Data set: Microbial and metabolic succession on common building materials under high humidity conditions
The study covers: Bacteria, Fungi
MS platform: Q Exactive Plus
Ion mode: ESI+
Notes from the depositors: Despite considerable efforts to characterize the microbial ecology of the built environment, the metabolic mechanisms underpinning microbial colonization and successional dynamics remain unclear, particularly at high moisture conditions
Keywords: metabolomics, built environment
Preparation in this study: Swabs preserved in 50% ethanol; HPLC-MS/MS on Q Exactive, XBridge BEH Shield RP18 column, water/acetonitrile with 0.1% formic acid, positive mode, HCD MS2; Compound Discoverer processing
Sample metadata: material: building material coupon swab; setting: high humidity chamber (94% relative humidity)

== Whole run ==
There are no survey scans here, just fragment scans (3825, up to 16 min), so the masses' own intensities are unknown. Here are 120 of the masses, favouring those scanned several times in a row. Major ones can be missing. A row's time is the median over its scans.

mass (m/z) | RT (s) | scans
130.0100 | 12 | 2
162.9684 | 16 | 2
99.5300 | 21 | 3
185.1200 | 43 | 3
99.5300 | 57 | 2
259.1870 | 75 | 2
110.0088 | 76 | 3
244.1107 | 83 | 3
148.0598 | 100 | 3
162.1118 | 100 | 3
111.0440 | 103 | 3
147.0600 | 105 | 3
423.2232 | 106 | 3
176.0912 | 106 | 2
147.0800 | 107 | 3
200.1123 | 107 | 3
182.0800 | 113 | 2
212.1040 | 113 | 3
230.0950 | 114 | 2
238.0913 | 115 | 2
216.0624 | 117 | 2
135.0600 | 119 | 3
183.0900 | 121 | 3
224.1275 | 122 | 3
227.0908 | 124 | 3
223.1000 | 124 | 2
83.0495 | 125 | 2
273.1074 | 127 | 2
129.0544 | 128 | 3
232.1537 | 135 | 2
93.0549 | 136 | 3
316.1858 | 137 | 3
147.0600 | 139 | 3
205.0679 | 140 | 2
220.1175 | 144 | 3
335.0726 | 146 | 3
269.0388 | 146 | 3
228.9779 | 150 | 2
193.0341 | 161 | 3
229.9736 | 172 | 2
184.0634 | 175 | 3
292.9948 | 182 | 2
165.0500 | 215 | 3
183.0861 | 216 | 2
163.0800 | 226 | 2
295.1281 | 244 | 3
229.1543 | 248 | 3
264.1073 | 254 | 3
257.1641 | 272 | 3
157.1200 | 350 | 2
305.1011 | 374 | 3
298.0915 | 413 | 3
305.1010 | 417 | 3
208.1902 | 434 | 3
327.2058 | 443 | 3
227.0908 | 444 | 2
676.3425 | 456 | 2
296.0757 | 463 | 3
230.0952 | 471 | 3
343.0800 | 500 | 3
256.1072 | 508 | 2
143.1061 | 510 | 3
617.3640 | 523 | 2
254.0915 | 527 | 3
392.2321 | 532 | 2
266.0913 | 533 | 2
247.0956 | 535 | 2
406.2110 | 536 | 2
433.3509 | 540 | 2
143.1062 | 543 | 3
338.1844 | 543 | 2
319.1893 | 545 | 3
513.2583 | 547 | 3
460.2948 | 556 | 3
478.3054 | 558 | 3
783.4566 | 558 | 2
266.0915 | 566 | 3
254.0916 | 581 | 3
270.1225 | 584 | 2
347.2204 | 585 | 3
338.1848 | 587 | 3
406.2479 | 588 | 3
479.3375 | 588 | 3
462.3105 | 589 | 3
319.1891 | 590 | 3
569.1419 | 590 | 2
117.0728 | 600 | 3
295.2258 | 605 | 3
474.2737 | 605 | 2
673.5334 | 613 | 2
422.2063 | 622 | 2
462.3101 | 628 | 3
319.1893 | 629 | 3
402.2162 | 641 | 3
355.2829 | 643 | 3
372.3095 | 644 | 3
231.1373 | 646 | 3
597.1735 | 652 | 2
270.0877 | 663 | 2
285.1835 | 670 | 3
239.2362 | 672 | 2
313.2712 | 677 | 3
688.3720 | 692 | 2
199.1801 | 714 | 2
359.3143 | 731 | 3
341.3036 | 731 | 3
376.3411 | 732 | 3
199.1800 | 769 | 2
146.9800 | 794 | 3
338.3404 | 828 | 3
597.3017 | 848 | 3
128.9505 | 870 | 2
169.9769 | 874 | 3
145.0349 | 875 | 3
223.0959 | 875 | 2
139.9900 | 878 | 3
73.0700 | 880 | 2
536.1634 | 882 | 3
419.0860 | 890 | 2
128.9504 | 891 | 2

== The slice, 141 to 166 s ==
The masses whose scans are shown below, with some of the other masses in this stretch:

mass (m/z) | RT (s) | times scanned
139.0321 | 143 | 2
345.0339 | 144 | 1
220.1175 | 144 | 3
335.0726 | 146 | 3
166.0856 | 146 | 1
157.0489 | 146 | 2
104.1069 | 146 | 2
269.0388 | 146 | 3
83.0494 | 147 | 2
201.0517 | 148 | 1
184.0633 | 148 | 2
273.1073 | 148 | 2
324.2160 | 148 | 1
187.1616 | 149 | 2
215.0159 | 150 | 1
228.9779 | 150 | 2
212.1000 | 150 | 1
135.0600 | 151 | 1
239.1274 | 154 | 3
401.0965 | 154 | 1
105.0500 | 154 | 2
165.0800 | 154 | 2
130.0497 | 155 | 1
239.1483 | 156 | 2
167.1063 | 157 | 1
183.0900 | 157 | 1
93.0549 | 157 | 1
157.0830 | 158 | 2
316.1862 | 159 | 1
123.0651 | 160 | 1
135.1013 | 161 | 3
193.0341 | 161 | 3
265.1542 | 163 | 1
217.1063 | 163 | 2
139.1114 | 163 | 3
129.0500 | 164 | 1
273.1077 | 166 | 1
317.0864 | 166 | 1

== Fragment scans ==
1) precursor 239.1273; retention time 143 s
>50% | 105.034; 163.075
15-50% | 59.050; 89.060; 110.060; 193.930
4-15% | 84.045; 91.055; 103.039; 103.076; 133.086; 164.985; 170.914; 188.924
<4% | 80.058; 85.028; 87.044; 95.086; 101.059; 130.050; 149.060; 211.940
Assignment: Likely formula C13H18O4 ([M+H]+, ion C13H19O4+). (p = 0.94).
Peak formulas, by exact mass:
- m/z 59.050 C3H7O+
- m/z 89.060 C4H9O2+
- m/z 91.055 C7H7+
- m/z 103.039 C4H7O3+
- m/z 103.076 C5H11O2+
- m/z 105.034 C7H5O+
- m/z 133.086 C6H13O3+
- m/z 163.075 C10H11O2+ loss of C3H8O2
Ranked candidates for C13H18O4 [M+H]+:
- 2-[2-(2-methoxyethoxy)ethoxy]-1-phenylethanone, COCCOCCOCC(=O)c1ccccc1, p=0.14
- 1-(2-hydroxypropoxy)propan-2-yl benzoate, CC(O)COCC(C)OC(=O)c1ccccc1, p=0.09
- not listed, p=0.77

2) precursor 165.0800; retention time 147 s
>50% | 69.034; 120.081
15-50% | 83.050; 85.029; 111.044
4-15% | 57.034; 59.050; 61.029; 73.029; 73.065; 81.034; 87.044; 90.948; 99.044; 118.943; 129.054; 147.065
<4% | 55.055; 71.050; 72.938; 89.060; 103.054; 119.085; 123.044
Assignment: By mass alone: 120.081 C8H10N+, 111.044 C6H7O2+, 99.044 C5H7O2+, 73.065 C4H9O+, 59.050 C3H7O+, 57.034 C3H5O+. Commonly read as 120.081 (phenylalanine immonium), though other structures fit. Formula: undetermined. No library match.

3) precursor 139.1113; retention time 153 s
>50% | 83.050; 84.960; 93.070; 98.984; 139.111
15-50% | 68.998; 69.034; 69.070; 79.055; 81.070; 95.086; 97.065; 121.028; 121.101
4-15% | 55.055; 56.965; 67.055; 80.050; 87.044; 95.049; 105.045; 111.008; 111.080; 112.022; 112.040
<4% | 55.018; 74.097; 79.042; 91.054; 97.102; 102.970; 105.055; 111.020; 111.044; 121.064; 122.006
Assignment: Likely formula C9H14O ([M+H]+, ion C9H15O+). (p = 0.74).
Peak formulas, by exact mass:
- m/z 55.055 C4H7+ loss of C5H8O
- m/z 67.055 C5H7+ loss of C4H8O
- m/z 69.034 C4H5O+ loss of C5H10
- m/z 69.070 C5H9+ loss of C4H6O
- m/z 79.055 C6H7+ loss of C3H8O
- m/z 81.070 C6H9+ loss of C3H6O
- m/z 83.050 C5H7O+ loss of C4H8
- m/z 93.070 C7H9+ loss of C2H6O
- m/z 95.049 C6H7O+ loss of C3H8
- m/z 95.086 C7H11+ loss of C2H4O
- m/z 97.065 C6H9O+ loss of C3H6
- m/z 111.080 C7H11O+ loss of C2H4
- m/z 121.101 C9H13+ loss of H2O
- m/z 139.111 C9H15O+ (precursor)
Ranked candidates for C9H14O [M+H]+:
- Isophorone, CC1=CC(=O)CC(C)(C)C1, p=0.04
- 7-methylocta-1,6-dien-3-one, C=CC(=O)CCC=C(C)C, p=0.04
- Trans,cis-2,6-Nonadienal, CCC=CCCC=CC=O, p=0.03
- not listed, p=0.89

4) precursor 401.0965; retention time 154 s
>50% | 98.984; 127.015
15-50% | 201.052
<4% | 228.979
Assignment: Ion formula probably C10H27O12P2+. (p = 0.81).
Peak formulas, by exact mass:
- m/z 98.984 H4O4P+
- m/z 127.015 C2H8O4P+
- m/z 201.052 C5H14O6P+

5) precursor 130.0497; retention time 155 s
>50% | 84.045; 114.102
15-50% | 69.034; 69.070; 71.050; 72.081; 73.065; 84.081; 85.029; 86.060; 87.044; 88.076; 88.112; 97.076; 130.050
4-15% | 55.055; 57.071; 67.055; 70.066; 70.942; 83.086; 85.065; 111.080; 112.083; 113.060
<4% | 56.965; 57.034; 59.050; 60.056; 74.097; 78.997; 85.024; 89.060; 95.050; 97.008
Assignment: Likely formula C5H7NO3 ([M+H]+, ion C5H8NO3+).

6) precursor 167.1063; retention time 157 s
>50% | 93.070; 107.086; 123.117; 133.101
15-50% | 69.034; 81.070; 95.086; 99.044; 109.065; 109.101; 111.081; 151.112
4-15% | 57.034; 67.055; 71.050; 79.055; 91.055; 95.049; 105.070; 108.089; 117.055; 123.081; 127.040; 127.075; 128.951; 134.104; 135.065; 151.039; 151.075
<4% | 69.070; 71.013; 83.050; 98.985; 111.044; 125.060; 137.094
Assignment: Likely formula C10H14O2 ([M+H]+, ion C10H15O2+). (p = 0.75).
Peak formulas, by exact mass:
- m/z 57.034 C3H5O+
- m/z 67.055 C5H7+
- m/z 69.034 C4H5O+ loss of C6H10O
- m/z 71.050 C4H7O+ loss of C6H8O
- m/z 79.055 C6H7+ loss of C4H8O2
- m/z 81.070 C6H9+ loss of C4H6O2
- m/z 91.055 C7H7+ loss of C3H8O2
- m/z 93.070 C7H9+ loss of C3H6O2
- m/z 95.049 C6H7O+ loss of C4H8O
- m/z 95.086 C7H11+ loss of C3H4O2
- m/z 99.044 C5H7O2+ loss of C5H8
- m/z 105.070 C8H9+ loss of C2H6O2
- m/z 107.086 C8H11+ loss of C2H4O2
- m/z 109.065 C7H9O+ loss of C3H6O
- m/z 109.101 C8H13+ loss of C2H2O2
- m/z 111.081 C7H11O+ loss of C3H4O
- m/z 123.081 C8H11O+ loss of C2H4O
- m/z 123.117 C9H15+ loss of CO2
- m/z 127.075 C7H11O2+ loss of C3H4
- m/z 151.075 C9H11O2+ loss of CH4
Ranked candidates for C10H14O2 [M+H]+:
- Nepetalactone, CC1=COC(=O)C2C(C)CCC12, p=0.07
- Wine lactone, CC1=CC2OC(=O)C(C)C2CC1, p=0.04
- not listed, p=0.89

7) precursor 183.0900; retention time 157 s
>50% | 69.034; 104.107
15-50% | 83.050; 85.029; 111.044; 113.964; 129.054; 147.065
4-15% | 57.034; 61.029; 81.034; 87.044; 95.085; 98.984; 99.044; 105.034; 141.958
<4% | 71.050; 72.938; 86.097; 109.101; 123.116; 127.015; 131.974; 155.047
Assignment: By mass alone: 129.054 C6H9O3+, 111.044 C6H7O2+, 104.107 C5H14NO+, 61.029 C2H5O2+. Commonly read as 104.107 (choline), though other structures fit. Formula: undetermined. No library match.

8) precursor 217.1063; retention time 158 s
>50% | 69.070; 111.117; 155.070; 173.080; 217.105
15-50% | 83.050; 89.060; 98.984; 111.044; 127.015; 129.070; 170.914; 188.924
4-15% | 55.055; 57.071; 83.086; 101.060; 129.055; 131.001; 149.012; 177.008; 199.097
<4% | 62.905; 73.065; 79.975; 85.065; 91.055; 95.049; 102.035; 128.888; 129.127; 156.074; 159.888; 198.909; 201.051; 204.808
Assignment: Ranked ion formulas (unconfirmed): C10H17O5+, score 0.90. If right, neutral C10H16O5, [M+H]+. Under C10H17O5+: assigned product ions: 199.097 C10H15O4+, 173.080 C8H13O4+, 155.070 C8H11O3+, 129.055 C6H9O3+, 111.117 C8H15+, 111.044 C6H7O2+, 101.060 C5H9O2+, 89.060 C4H9O2+, 83.086 C6H11+, 83.050 C5H7O+, 69.070 C5H9+, 57.071 C4H9+, 55.055 C4H7+. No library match.

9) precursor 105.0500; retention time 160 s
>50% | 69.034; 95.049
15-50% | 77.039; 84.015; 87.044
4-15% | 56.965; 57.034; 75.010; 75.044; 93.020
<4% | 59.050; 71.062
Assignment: Formula: undetermined. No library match.

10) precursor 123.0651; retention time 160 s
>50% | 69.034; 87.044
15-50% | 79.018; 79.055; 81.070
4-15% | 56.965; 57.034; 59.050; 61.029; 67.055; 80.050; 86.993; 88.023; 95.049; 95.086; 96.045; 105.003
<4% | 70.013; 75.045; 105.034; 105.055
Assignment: Losses from the precursor: 2 H2O to 87.044, 3 H2O to 69.034. Ranked ion formulas (unconfirmed): C4H11O4+, score 0.84. If right, neutral C4H10O4, [M+H]+. Under C4H11O4+: assigned ions: 87.044 C4H7O2+, 69.034 C4H5O+, 61.029 C2H5O2+, 59.050 C3H7O+, 57.034 C3H5O+. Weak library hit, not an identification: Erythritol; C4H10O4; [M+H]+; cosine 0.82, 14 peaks.

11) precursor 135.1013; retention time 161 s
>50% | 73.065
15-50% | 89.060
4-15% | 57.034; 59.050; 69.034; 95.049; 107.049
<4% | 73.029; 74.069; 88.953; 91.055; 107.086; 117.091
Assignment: Likely 2-(2-Ethoxyethoxy)ethanol, CCOCCOCCO (C6H14O3, [M+H]+). (p = 0.77). Likely class: Organooxygen compounds.
Peak formulas, by exact mass:
- m/z 57.034 C3H5O+
- m/z 59.050 C3H7O+ loss of C3H8O2
- m/z 69.034 C4H5O+
- m/z 73.065 C4H9O+ (piece *CCOCC)
- m/z 89.060 C4H9O2+ loss of C2H6O
Ranked candidates for C6H14O3 [M+H]+:
- 2-(2-Ethoxyethoxy)ethanol, CCOCCOCCO, p=0.77
- not listed, p=0.23

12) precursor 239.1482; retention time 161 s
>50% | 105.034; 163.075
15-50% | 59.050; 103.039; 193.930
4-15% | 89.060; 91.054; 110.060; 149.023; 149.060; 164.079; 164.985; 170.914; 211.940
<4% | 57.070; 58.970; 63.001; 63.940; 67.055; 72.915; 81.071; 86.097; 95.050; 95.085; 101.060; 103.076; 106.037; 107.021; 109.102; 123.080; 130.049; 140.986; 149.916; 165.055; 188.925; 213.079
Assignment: Ion formula probably C10H23O6+. This spectrum alone may not be enough to confirm it. (p = 0.78).
Peak formulas, by exact mass:
- m/z 59.050 C3H7O+
- m/z 89.060 C4H9O2+
- m/z 91.054 C7H7+
- m/z 103.039 C4H7O3+
- m/z 105.034 C7H5O+
Ranked candidates for C10H22O6 [M+H]+:
- pentaethylene glycol, OCCOCCOCCOCCOCCO, p=0.39
- not listed, p=0.61

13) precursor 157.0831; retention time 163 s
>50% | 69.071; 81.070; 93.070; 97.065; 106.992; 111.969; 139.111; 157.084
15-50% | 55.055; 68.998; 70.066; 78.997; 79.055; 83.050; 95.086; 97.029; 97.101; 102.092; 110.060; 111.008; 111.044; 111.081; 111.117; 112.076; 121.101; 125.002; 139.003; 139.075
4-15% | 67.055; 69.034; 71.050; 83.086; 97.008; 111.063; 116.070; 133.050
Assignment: By mass alone: 116.070 C5H10NO2+, 112.076 C6H10NO+, 111.044 C6H7O2+, 110.060 C6H8NO+, 97.029 C5H5O2+, 83.050 C5H7O+. Formula: undetermined. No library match.

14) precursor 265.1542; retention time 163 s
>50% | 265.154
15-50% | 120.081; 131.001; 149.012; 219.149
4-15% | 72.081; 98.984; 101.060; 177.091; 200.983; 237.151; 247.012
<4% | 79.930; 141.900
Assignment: Ion formula probably C14H21N2O3+. (p = 0.79).
Peak formulas, by exact mass:
- m/z 72.081 C4H10N+
- m/z 101.060 C5H9O2+
- m/z 120.081 C8H10N+
- m/z 177.091 C11H13O2+ loss of C3H8N2O
- m/z 219.149 C13H19N2O+ loss of CH2O2
- m/z 265.154 C14H21N2O3+ (precursor)
Ranked candidates for C14H20N2O3 [M+H]+:
- Phenylalanylvaline, CC(C)C(NC(=O)C(N)Cc1ccccc1)C(=O)O, p=0.12
- Valylphenylalanine, CC(C)C(N)C(=O)NC(Cc1ccccc1)C(=O)O, p=0.07
- CC(C(=O)NC(C(=O)O)C(C)C)c1ccc(N)cc1 (in silico), p=0.04
- not listed, p=0.77

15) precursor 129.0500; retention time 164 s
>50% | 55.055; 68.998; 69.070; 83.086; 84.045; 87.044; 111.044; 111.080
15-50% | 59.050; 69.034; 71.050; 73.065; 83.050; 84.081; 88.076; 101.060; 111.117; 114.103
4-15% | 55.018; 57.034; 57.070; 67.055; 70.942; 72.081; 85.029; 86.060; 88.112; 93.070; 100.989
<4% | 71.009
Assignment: By mass alone: 69.070 C5H9+, 67.055 C5H7+. Formula: undetermined. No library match.

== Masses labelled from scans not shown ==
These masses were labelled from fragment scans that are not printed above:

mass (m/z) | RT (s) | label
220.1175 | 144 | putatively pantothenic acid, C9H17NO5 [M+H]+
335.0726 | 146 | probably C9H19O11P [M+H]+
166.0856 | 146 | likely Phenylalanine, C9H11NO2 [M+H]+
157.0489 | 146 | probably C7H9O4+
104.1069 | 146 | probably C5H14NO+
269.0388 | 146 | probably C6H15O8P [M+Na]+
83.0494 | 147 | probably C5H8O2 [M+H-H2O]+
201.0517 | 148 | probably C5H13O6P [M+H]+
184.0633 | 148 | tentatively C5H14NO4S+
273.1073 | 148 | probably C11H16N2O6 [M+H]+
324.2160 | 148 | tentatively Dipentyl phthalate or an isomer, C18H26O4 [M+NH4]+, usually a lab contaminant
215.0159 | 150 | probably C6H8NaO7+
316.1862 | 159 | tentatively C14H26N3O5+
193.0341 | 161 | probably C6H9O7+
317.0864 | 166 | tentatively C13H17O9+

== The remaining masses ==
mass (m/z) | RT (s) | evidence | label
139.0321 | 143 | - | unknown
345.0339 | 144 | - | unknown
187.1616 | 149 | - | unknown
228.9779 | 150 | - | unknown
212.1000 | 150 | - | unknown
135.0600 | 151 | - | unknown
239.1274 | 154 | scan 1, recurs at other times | probably C13H18O4 [M+H]+ (perhaps background, or a peak's tail)
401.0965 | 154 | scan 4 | tentatively C10H27O12P2+
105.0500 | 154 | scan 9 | unknown
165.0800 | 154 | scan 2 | unknown
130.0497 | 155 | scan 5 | probably C5H7NO3 [M+H]+
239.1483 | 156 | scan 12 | tentatively C10H23O6+
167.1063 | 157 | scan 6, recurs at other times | probably C10H14O2 [M+H]+ (perhaps background, or a peak's tail)
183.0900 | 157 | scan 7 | unknown
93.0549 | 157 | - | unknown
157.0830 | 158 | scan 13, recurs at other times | unknown (perhaps background, or a peak's tail)
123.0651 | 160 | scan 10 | unknown
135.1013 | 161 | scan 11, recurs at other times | likely 2-(2-Ethoxyethoxy)ethanol, C6H14O3 [M+H]+, usually a lab contaminant (perhaps background, or a peak's tail)
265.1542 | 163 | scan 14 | tentatively C14H21N2O3+
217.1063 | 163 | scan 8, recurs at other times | unknown (perhaps background, or a peak's tail)
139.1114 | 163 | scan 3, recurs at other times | probably C9H14O [M+H]+ (perhaps background, or a peak's tail)
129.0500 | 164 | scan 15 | unknown
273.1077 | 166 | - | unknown